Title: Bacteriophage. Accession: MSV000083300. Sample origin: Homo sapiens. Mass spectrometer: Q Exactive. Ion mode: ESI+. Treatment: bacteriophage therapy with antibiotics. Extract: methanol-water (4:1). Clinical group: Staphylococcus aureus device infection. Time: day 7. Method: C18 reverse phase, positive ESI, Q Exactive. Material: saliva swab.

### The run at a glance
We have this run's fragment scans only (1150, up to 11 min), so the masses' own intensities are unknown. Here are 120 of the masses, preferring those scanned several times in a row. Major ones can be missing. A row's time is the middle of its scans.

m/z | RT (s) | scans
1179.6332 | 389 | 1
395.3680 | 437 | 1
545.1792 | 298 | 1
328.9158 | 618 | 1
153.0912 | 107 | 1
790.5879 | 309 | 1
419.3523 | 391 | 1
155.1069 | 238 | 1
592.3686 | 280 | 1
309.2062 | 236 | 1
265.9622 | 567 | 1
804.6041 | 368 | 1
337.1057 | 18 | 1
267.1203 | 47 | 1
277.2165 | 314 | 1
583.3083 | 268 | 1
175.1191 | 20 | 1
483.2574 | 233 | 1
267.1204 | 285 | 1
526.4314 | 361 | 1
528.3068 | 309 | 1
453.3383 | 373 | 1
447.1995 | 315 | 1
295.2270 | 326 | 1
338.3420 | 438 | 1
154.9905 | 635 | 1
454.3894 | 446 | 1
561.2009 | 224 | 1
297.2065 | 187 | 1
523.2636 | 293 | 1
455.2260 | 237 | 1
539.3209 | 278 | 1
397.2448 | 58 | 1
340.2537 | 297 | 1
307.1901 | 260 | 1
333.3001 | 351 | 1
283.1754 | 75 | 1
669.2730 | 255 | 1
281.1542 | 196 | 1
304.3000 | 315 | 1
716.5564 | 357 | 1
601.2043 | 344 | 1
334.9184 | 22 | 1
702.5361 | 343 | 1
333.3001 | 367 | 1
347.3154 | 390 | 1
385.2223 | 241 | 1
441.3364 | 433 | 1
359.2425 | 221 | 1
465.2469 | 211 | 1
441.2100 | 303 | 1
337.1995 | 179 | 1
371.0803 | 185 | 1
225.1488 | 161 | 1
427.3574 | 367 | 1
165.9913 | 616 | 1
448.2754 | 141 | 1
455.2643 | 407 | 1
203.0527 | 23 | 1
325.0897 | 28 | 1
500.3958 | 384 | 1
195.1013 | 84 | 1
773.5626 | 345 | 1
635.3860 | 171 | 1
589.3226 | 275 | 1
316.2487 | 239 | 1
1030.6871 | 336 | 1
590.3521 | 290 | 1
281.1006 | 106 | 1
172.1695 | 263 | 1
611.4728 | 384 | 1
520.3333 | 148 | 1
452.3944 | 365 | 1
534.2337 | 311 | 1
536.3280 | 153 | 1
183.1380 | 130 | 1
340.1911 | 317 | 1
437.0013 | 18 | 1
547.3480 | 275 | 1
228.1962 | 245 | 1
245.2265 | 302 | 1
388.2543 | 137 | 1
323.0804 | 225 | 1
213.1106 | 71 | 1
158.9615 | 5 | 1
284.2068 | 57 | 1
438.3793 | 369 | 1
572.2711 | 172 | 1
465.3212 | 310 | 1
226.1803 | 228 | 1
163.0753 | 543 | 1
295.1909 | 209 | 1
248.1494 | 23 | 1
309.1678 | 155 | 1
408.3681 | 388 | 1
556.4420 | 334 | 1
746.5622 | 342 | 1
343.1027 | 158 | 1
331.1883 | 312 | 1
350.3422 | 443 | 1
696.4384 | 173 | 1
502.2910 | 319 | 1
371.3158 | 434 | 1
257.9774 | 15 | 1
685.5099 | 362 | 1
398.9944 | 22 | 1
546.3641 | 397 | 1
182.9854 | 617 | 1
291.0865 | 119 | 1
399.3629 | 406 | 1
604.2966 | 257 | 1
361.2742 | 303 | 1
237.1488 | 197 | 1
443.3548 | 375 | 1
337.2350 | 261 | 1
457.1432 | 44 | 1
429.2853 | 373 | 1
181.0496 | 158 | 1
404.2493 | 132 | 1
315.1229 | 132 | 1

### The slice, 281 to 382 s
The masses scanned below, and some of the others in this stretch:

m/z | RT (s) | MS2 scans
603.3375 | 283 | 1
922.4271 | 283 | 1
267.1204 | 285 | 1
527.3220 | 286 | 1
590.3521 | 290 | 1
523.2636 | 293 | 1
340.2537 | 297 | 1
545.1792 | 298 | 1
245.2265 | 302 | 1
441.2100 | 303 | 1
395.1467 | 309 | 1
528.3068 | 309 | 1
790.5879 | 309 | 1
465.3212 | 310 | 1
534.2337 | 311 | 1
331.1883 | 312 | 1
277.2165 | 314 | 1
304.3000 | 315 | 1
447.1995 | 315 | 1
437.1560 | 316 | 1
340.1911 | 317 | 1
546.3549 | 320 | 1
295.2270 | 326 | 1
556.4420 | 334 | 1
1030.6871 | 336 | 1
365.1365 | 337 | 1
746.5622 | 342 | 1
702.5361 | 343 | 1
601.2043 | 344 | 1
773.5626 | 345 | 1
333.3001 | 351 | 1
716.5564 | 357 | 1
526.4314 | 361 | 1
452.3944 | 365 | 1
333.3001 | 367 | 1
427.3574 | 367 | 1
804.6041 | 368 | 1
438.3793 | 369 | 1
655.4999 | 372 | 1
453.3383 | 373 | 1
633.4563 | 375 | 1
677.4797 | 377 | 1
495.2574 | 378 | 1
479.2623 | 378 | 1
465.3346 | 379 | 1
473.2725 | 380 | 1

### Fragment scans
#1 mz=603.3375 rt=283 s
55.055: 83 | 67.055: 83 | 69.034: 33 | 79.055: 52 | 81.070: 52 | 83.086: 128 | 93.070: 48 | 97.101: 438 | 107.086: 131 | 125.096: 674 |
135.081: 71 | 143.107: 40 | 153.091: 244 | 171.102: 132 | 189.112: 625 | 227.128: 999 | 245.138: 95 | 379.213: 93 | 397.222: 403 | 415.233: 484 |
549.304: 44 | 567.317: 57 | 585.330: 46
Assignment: Tentative composition C30H51O12+.
Peaks: 55.055: C4H7+; 67.055: C5H7+; 79.055: C6H7+; 81.070: C6H9+; 83.086: C6H11+; 93.070: C7H9+; 97.101: C7H13+; 107.086: C8H11+; 125.096: C8H13O+; 135.081: C9H11O+; 143.107: C8H15O2+; 153.091: C9H13O2+; 171.102: C9H15O3+; 189.112: C9H17O4+; 227.128: C12H19O4+; 245.138: C12H21O5+; 379.213: C21H31O6+; 397.222: C21H33O7+; 415.233: C21H35O8+; 567.317: C30H47O10+ (2 H2O lost); 585.330: C30H49O11+ (H2O lost)

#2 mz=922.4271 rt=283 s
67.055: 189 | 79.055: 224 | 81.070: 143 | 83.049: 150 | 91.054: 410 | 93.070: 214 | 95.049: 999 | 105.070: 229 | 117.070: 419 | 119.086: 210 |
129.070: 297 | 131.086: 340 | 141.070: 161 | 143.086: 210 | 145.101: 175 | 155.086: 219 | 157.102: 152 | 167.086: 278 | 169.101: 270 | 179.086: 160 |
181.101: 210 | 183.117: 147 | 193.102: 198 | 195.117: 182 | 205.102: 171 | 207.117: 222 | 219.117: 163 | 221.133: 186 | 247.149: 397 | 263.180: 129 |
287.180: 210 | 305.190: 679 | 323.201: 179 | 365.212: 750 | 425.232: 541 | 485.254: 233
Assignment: Low-mass fragments fit 169.101 C13H13+, 157.102 C12H13+, 155.086 C12H11+, 145.101 C11H13+, 143.086 C11H11+, 141.070 C11H9+, 131.086 C10H11+, 129.070 C10H9+, 119.086 C9H11+, 117.070 C9H9+, 105.070 C8H9+, 95.049 C6H7O+, 93.070 C7H9+, 91.054 C7H7+, 83.049 C5H7O+, 81.070 C6H9+, 79.055 C6H7+, 67.055 C5H7+.

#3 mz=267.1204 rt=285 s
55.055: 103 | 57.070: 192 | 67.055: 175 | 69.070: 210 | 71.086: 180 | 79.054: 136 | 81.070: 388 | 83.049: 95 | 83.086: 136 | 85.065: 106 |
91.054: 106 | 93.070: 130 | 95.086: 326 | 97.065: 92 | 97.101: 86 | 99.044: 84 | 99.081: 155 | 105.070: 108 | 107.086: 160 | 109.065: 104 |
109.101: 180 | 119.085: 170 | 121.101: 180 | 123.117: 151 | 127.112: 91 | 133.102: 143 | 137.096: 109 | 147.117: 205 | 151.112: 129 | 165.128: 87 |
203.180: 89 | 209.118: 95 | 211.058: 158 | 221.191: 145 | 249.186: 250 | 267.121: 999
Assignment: Tentative composition C12H20NaO5+. The call may need more than this one scan.
Peaks: 55.055: C4H7+; 57.070: C4H9+; 67.055: C5H7+; 69.070: C5H9+; 71.086: C5H11+; 79.054: C6H7+; 81.070: C6H9+; 83.049: C5H7O+; 83.086: C6H11+; 85.065: C5H9O+; 91.054: C7H7+; 93.070: C7H9+; 95.086: C7H11+; 97.065: C6H9O+; 97.101: C7H13+; 99.044: C5H7O2+; 99.081: C6H11O+; 105.070: C8H9+; 107.086: C8H11+; 109.065: C7H9O+; 109.101: C8H13+; 119.085: C9H11+; 121.101: C9H13+; 123.117: C9H15+; 127.112: C8H15O+; 133.102: C10H13+; 137.096: C9H13O+; 147.117: C11H15+; 151.112: C10H15O+; 165.128: C11H17O+; 209.118: C12H17O3+; 211.058: C8H12NaO5+ (C4H8 lost); 267.121: precursor

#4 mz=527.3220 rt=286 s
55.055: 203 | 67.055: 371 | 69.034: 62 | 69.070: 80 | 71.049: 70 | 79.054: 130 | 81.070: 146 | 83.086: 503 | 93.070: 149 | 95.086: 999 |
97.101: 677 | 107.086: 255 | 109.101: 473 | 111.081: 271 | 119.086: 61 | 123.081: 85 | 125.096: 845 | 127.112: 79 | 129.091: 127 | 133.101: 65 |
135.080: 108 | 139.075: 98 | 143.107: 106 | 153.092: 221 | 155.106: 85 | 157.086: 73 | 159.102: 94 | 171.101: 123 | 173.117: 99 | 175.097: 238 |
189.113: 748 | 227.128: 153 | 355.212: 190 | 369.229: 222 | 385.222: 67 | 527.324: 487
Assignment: Candidate ion formulas, none certain: C28H47O9+ 0.84. If C28H47O9+: fragment formulas: 385.222 C20H33O7+, 369.229 C20H33O6+, 355.212 C19H31O6+, 227.128 C12H19O4+, 189.113 C9H17O4+, 175.097 C8H15O4+, 173.117 C9H17O3+, 171.101 C9H15O3+, 159.102 C8H15O3+, 157.086 C8H13O3+, 155.106 C9H15O2+, 153.092 C9H13O2+, 143.107 C8H15O2+, 139.075 C8H11O2+, 135.080 C9H11O+, 133.101 C10H13+, 129.091 C7H13O2+, 127.112 C8H15O+, 125.096 C8H13O+, 123.081 C8H11O+, 119.086 C9H11+, 111.081 C7H11O+, 109.101 C8H13+, 107.086 C8H11+, 97.101 C7H13+, 95.086 C7H11+, 93.070 C7H9+, 83.086 C6H11+, 81.070 C6H9+, 79.054 C6H7+, 71.049 C4H7O+, 69.070 C5H9+, 69.034 C4H5O+, 67.055 C5H7+, 55.055 C4H7+.

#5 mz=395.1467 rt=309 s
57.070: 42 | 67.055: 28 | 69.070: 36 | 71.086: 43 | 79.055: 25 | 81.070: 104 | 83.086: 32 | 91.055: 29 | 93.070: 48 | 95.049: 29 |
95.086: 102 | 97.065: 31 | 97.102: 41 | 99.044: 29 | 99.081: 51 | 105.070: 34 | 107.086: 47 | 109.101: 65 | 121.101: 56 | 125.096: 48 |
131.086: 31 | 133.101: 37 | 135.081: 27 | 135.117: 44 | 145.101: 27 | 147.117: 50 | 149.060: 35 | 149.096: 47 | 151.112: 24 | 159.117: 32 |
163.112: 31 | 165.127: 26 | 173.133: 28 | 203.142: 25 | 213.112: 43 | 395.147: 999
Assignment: Likely formula C21H24O6 ([M+Na]+, ion C21H24NaO6+).
Peaks: 57.070: C4H9+; 67.055: C5H7+; 69.070: C5H9+; 71.086: C5H11+; 79.055: C6H7+; 81.070: C6H9+; 83.086: C6H11+; 91.055: C7H7+; 93.070: C7H9+; 95.049: C6H7O+; 95.086: C7H11+; 97.065: C6H9O+; 97.102: C7H13+; 99.044: C5H7O2+; 99.081: C6H11O+; 105.070: C8H9+; 107.086: C8H11+; 109.101: C8H13+; 121.101: C9H13+; 125.096: C8H13O+; 131.086: C10H11+; 133.101: C10H13+; 135.081: C9H11O+; 135.117: C10H15+; 145.101: C11H13+; 147.117: C11H15+; 149.060: C9H9O2+; 149.096: C10H13O+; 151.112: C10H15O+; 159.117: C12H15+; 163.112: C11H15O+; 165.127: C11H17O+; 173.133: C13H17+; 213.112: C11H17O4+; 395.147: precursor

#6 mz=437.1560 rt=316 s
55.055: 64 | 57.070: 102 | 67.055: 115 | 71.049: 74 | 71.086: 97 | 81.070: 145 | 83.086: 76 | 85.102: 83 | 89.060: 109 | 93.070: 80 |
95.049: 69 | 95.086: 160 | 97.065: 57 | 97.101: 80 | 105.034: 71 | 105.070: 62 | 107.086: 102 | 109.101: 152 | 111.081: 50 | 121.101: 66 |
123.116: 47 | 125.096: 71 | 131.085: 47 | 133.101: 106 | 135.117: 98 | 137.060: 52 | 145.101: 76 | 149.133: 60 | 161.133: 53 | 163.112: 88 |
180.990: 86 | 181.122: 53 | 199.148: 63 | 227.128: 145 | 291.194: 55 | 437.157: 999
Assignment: Likely formula C23H26O7 ([M+Na]+, ion C23H26NaO7+).
Peaks: 55.055: C4H7+; 57.070: C4H9+; 67.055: C5H7+; 71.049: C4H7O+; 71.086: C5H11+; 81.070: C6H9+; 83.086: C6H11+; 85.102: C6H13+; 89.060: C4H9O2+; 93.070: C7H9+; 95.049: C6H7O+; 95.086: C7H11+; 97.065: C6H9O+; 97.101: C7H13+; 105.034: C7H5O+; 105.070: C8H9+; 107.086: C8H11+; 109.101: C8H13+; 111.081: C7H11O+; 121.101: C9H13+; 123.116: C9H15+; 125.096: C8H13O+; 131.085: C10H11+; 133.101: C10H13+; 135.117: C10H15+; 137.060: C8H9O2+; 145.101: C11H13+; 149.133: C11H17+; 161.133: C12H17+; 163.112: C11H15O+; 181.122: C11H17O2+; 199.148: C15H19+; 227.128: C12H19O4+; 437.157: precursor

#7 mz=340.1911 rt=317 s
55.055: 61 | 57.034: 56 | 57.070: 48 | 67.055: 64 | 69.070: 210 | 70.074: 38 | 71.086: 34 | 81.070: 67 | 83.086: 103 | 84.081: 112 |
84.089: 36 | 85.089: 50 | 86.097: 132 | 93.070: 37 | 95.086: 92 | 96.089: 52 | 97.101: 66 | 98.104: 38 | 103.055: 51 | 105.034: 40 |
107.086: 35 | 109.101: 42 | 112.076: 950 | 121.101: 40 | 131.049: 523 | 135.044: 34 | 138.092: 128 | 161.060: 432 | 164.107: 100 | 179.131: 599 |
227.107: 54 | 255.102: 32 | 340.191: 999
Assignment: The ion is C21H26NO3+. Likely class: Benzodioxoles.
Peaks: 55.055: C4H7+; 57.034: C3H5O+; 57.070: C4H9+; 67.055: C5H7+; 69.070: C5H9+; 81.070: C6H9+; 83.086: C6H11+; 84.081: C5H10N+; 86.097: C5H12N+; 95.086: C7H11+; 97.101: C7H13+; 103.055: C8H7+; 105.034: C7H5O+; 109.101: C8H13+; 112.076: C6H10NO+; 121.101: C9H13+; 131.049: C9H7O+; 138.092: C8H12NO+; 161.060: C10H9O2+; 164.107: C10H14NO+; 179.131: C11H17NO+•; 227.107: C15H15O2+; 340.191: precursor

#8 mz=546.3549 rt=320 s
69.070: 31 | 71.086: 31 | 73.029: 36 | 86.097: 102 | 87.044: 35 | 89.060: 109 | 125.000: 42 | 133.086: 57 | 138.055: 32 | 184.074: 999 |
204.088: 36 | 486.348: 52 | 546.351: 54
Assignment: lysophosphatidylcholine; LPC 20:3; C28H52NO7P; [M+H]+.
Peaks: 86.097: C5H12N+; 125.000: C2H6O4P+; 184.074: C5H15NO4P+; 546.351: precursor

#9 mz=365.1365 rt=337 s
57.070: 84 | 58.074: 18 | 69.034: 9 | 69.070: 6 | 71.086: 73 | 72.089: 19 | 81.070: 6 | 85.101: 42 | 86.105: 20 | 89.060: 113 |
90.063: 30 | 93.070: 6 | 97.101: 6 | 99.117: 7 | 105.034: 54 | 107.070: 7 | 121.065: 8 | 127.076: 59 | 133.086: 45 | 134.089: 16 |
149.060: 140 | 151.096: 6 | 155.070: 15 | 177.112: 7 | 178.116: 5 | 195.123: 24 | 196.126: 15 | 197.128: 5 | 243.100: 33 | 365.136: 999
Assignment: Candidate ion formulas, none certain: C15H26O8P+ 0.47; C20H22NaO5+ 0.12. Low-mass fragments fit 155.070 C8H11O3+, 133.086 C6H13O3+, 127.076 C7H11O2+, 121.065 C8H9O+, 107.070 C4H11O3+, 89.060 C4H9O2+, 85.101 C6H13+, 71.086 C5H11+, 69.034 C4H5O+, 57.070 C4H9+.

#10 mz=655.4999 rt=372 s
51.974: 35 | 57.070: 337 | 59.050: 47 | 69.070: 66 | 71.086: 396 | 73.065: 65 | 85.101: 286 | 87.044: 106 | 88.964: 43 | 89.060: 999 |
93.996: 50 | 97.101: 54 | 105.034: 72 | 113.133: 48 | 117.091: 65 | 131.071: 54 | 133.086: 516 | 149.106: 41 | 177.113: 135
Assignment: Tentatively CCCCCCCCCCCCCCOCCOCCOCCOCCOCCOCCOCCOCCOCCOCCO or a related isomer (C34H70O11, [M+H]+). Likely class: Organooxygen compounds.
Peaks: 57.070: C4H9+; 59.050: C3H7O+; 69.070: C5H9+; 71.086: C5H11+; 73.065: C4H9O+; 85.101: C6H13+; 87.044: C4H7O2+; 89.060: C4H9O2+; 97.101: C7H13+; 105.034: C7H5O+; 113.133: C8H17+; 117.091: C6H13O2+; 131.071: C6H11O3+; 133.086: C6H13O3+; 177.113: C8H17O4+

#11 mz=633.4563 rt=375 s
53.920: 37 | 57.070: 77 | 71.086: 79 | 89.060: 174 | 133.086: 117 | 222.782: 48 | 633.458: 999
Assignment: Likely formula C32H66O10 ([M+Na]+, ion C32H66NaO10+). Likely class: Organooxygen compounds. Another ion of the same compound would help confirm this.
Peaks: 57.070: C4H9+; 71.086: C5H11+; 89.060: C4H9O2+; 133.086: C6H13O3+; 633.458: precursor

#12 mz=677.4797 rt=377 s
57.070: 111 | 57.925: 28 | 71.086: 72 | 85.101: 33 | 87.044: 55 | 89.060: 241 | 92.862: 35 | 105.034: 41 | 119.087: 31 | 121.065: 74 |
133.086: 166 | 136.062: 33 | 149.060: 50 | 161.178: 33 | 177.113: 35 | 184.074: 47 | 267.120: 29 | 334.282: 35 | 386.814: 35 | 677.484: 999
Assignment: Comes out with scan 10, and together they fit one molecule, C34H70O11, as [M+H]+ there and [M+Na]+ here. The ion is then C34H70NaO11+.
Peaks: 57.070: C4H9+; 71.086: C5H11+; 85.101: C6H13+; 87.044: C4H7O2+; 89.060: C4H9O2+; 105.034: C7H5O+; 121.065: C8H9O+; 133.086: C6H13O3+; 149.060: C9H9O2+; 177.113: C8H17O4+; 677.484: precursor

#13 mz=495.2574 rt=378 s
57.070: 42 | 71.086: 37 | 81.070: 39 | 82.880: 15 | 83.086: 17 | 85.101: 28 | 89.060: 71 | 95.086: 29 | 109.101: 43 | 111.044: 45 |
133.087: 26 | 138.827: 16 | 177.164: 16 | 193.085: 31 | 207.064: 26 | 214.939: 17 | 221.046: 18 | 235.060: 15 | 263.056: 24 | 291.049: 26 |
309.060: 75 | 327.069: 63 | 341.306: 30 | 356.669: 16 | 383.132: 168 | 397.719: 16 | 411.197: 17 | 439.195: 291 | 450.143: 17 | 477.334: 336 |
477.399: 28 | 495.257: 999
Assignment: Likely formula C24H40O9 ([M+Na]+, ion C24H40NaO9+). Another ion of the same compound would help confirm this.
Peaks: 57.070: C4H9+; 71.086: C5H11+; 81.070: C6H9+; 83.086: C6H11+; 85.101: C6H13+; 89.060: C4H9O2+; 95.086: C7H11+; 109.101: C8H13+; 111.044: C6H7O2+; 133.087: C6H13O3+; 177.164: C13H21+; 193.085: C11H13O3+; 221.046: C11H9O5+; 235.060: C12H11O5+; 263.056: C13H11O6+; 327.069: C12H16NaO9+; 383.132: C16H24NaO9+; 439.195: C20H32NaO9+ (C4H8 lost); 495.257: precursor

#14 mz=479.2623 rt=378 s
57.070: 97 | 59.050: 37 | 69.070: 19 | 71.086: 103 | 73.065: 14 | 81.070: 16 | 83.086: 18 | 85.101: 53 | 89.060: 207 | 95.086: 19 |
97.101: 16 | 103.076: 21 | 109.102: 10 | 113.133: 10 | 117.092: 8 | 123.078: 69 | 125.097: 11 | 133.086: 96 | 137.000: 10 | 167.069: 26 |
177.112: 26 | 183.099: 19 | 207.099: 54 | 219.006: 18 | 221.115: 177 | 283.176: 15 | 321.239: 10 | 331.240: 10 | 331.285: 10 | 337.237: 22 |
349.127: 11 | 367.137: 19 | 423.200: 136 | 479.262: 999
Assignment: Candidate ion formulas, none certain: C24H40NaO8+ 0.27. Losses from the precursor: C4H8 to 423.200. Low-mass fragments fit 133.086 C6H13O3+, 125.097 C8H13O+, 103.076 C5H11O2+, 97.101 C7H13+, 95.086 C7H11+, 89.060 C4H9O2+, 85.101 C6H13+, 83.086 C6H11+, 81.070 C6H9+, 73.065 C4H9O+, 71.086 C5H11+, 69.070 C5H9+, 59.050 C3H7O+, 57.070 C4H9+.

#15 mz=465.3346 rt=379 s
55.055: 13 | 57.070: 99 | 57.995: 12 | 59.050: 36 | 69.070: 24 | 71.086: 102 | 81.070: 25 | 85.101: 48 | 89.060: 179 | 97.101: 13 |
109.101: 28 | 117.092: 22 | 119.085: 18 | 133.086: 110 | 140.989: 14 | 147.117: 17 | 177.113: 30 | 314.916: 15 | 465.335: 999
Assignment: Tentative composition C29H46NaO3+. Another ion of the same compound would help confirm this.
Peaks: 55.055: C4H7+; 57.070: C4H9+; 59.050: C3H7O+; 69.070: C5H9+; 71.086: C5H11+; 81.070: C6H9+; 85.101: C6H13+; 97.101: C7H13+; 109.101: C8H13+; 117.092: C6H13O2+; 119.085: C9H11+; 147.117: C11H15+; 465.335: precursor

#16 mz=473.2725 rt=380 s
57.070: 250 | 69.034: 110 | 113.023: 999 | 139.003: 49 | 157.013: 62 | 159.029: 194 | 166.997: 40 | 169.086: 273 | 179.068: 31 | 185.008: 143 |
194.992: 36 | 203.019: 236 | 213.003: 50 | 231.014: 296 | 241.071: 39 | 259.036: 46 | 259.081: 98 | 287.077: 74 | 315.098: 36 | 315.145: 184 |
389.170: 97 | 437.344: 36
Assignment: Likely formula C24H40O9 ([M+H]+, ion C24H41O9+). Likely class: Carboxylic acids and derivatives.
Peaks: 57.070: C4H9+; 69.034: C4H5O+; 113.023: C5H5O3+; 157.013: C6H5O5+; 159.029: C6H7O5+; 169.086: C9H13O3+; 185.008: C7H5O6+; 203.019: C7H7O7+; 213.003: C8H5O7+; 231.014: C8H7O8+; 259.081: C11H15O7+; 287.077: C12H15O8+; 315.145: C15H23O7+
Possible structures for C24H40O9 [M+H]+ (probability): tetrabutyl oxolane-2,3,4,5-tetracarboxylate, CCCCOC(=O)C1OC(C(=O)OCCCC)C(C(=O)OCCCC)C1C(=O)OCCCC 0.15; tetrakis(2-methylpropyl) oxolane-2,3,4,5-tetracarboxylate, CC(C)COC(=O)C1OC(C(=O)OCC(C)C)C(C(=O)OCC(C)C)C1C(=O)OCC(C)C 0.13; not listed 0.72

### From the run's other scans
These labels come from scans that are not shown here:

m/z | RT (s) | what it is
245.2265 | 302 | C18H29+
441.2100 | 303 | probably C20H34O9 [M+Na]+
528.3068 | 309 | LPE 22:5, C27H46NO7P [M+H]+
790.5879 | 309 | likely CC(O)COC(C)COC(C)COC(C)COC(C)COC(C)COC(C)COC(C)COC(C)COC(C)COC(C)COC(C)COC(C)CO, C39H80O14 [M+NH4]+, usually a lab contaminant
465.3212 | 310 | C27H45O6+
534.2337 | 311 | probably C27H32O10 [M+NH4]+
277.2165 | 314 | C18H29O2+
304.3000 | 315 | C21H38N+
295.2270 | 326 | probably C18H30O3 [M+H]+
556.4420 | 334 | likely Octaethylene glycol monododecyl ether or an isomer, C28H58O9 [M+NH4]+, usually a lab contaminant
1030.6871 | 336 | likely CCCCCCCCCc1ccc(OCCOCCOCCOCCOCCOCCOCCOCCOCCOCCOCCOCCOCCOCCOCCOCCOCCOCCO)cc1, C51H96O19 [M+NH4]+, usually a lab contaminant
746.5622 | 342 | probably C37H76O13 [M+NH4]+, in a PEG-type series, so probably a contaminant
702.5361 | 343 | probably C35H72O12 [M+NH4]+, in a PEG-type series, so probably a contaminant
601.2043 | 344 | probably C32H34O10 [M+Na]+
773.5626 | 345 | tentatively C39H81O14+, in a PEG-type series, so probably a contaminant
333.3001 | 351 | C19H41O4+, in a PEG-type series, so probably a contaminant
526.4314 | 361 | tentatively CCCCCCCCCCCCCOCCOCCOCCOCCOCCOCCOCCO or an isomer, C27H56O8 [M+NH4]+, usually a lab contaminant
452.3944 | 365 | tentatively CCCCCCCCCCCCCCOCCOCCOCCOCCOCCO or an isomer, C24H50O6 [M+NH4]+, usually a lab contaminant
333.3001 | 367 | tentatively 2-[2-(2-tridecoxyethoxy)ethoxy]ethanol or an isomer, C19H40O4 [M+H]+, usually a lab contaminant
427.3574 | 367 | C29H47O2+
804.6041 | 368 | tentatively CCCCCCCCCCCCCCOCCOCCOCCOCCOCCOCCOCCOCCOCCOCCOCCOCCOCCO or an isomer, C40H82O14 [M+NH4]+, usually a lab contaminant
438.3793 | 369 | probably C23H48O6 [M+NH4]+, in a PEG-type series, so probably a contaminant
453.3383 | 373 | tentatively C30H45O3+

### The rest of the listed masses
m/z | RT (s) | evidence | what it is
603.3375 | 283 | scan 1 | tentatively C30H51O12+
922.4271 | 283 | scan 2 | unassigned
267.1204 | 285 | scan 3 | tentatively C12H20NaO5+
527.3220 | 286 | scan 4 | unassigned
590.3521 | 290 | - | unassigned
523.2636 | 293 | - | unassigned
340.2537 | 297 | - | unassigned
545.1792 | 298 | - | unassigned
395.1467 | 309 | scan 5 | probably C21H24O6 [M+Na]+
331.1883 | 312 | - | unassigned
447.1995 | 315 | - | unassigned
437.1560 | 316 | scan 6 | probably C23H26O7 [M+Na]+
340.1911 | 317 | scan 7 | C21H26NO3+
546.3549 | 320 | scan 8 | LPC 20:3, C28H52NO7P [M+H]+
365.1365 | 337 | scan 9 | unassigned
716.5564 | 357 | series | probably a PEG-type polymer or detergent, one of a series 44.026 Da apart in neutral mass
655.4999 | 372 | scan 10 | tentatively CCCCCCCCCCCCCCOCCOCCOCCOCCOCCOCCOCCOCCOCCOCCO or an isomer, C34H70O11 [M+H]+, usually a lab contaminant
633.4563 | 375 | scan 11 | probably C32H66O10 [M+Na]+
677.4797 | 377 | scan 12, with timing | probably [M+Na]+ of the molecule that gives 655.4999 (C34H70O11), usually a lab contaminant
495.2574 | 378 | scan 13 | probably C24H40O9 [M+Na]+
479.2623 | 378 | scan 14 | unassigned
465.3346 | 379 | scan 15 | tentatively C29H46NaO3+
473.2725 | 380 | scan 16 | probably C24H40O9 [M+H]+

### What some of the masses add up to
- At 372 s, 2 masses probably come from one molecule, tentatively CCCCCCCCCCCCCCOCCOCCOCCOCCOCCOCCOCCOCCOCCOCCO or an isomer (C34H70O11), usually a lab contaminant: 655.4999 [M+H]+ and 677.4797 [M+Na]+.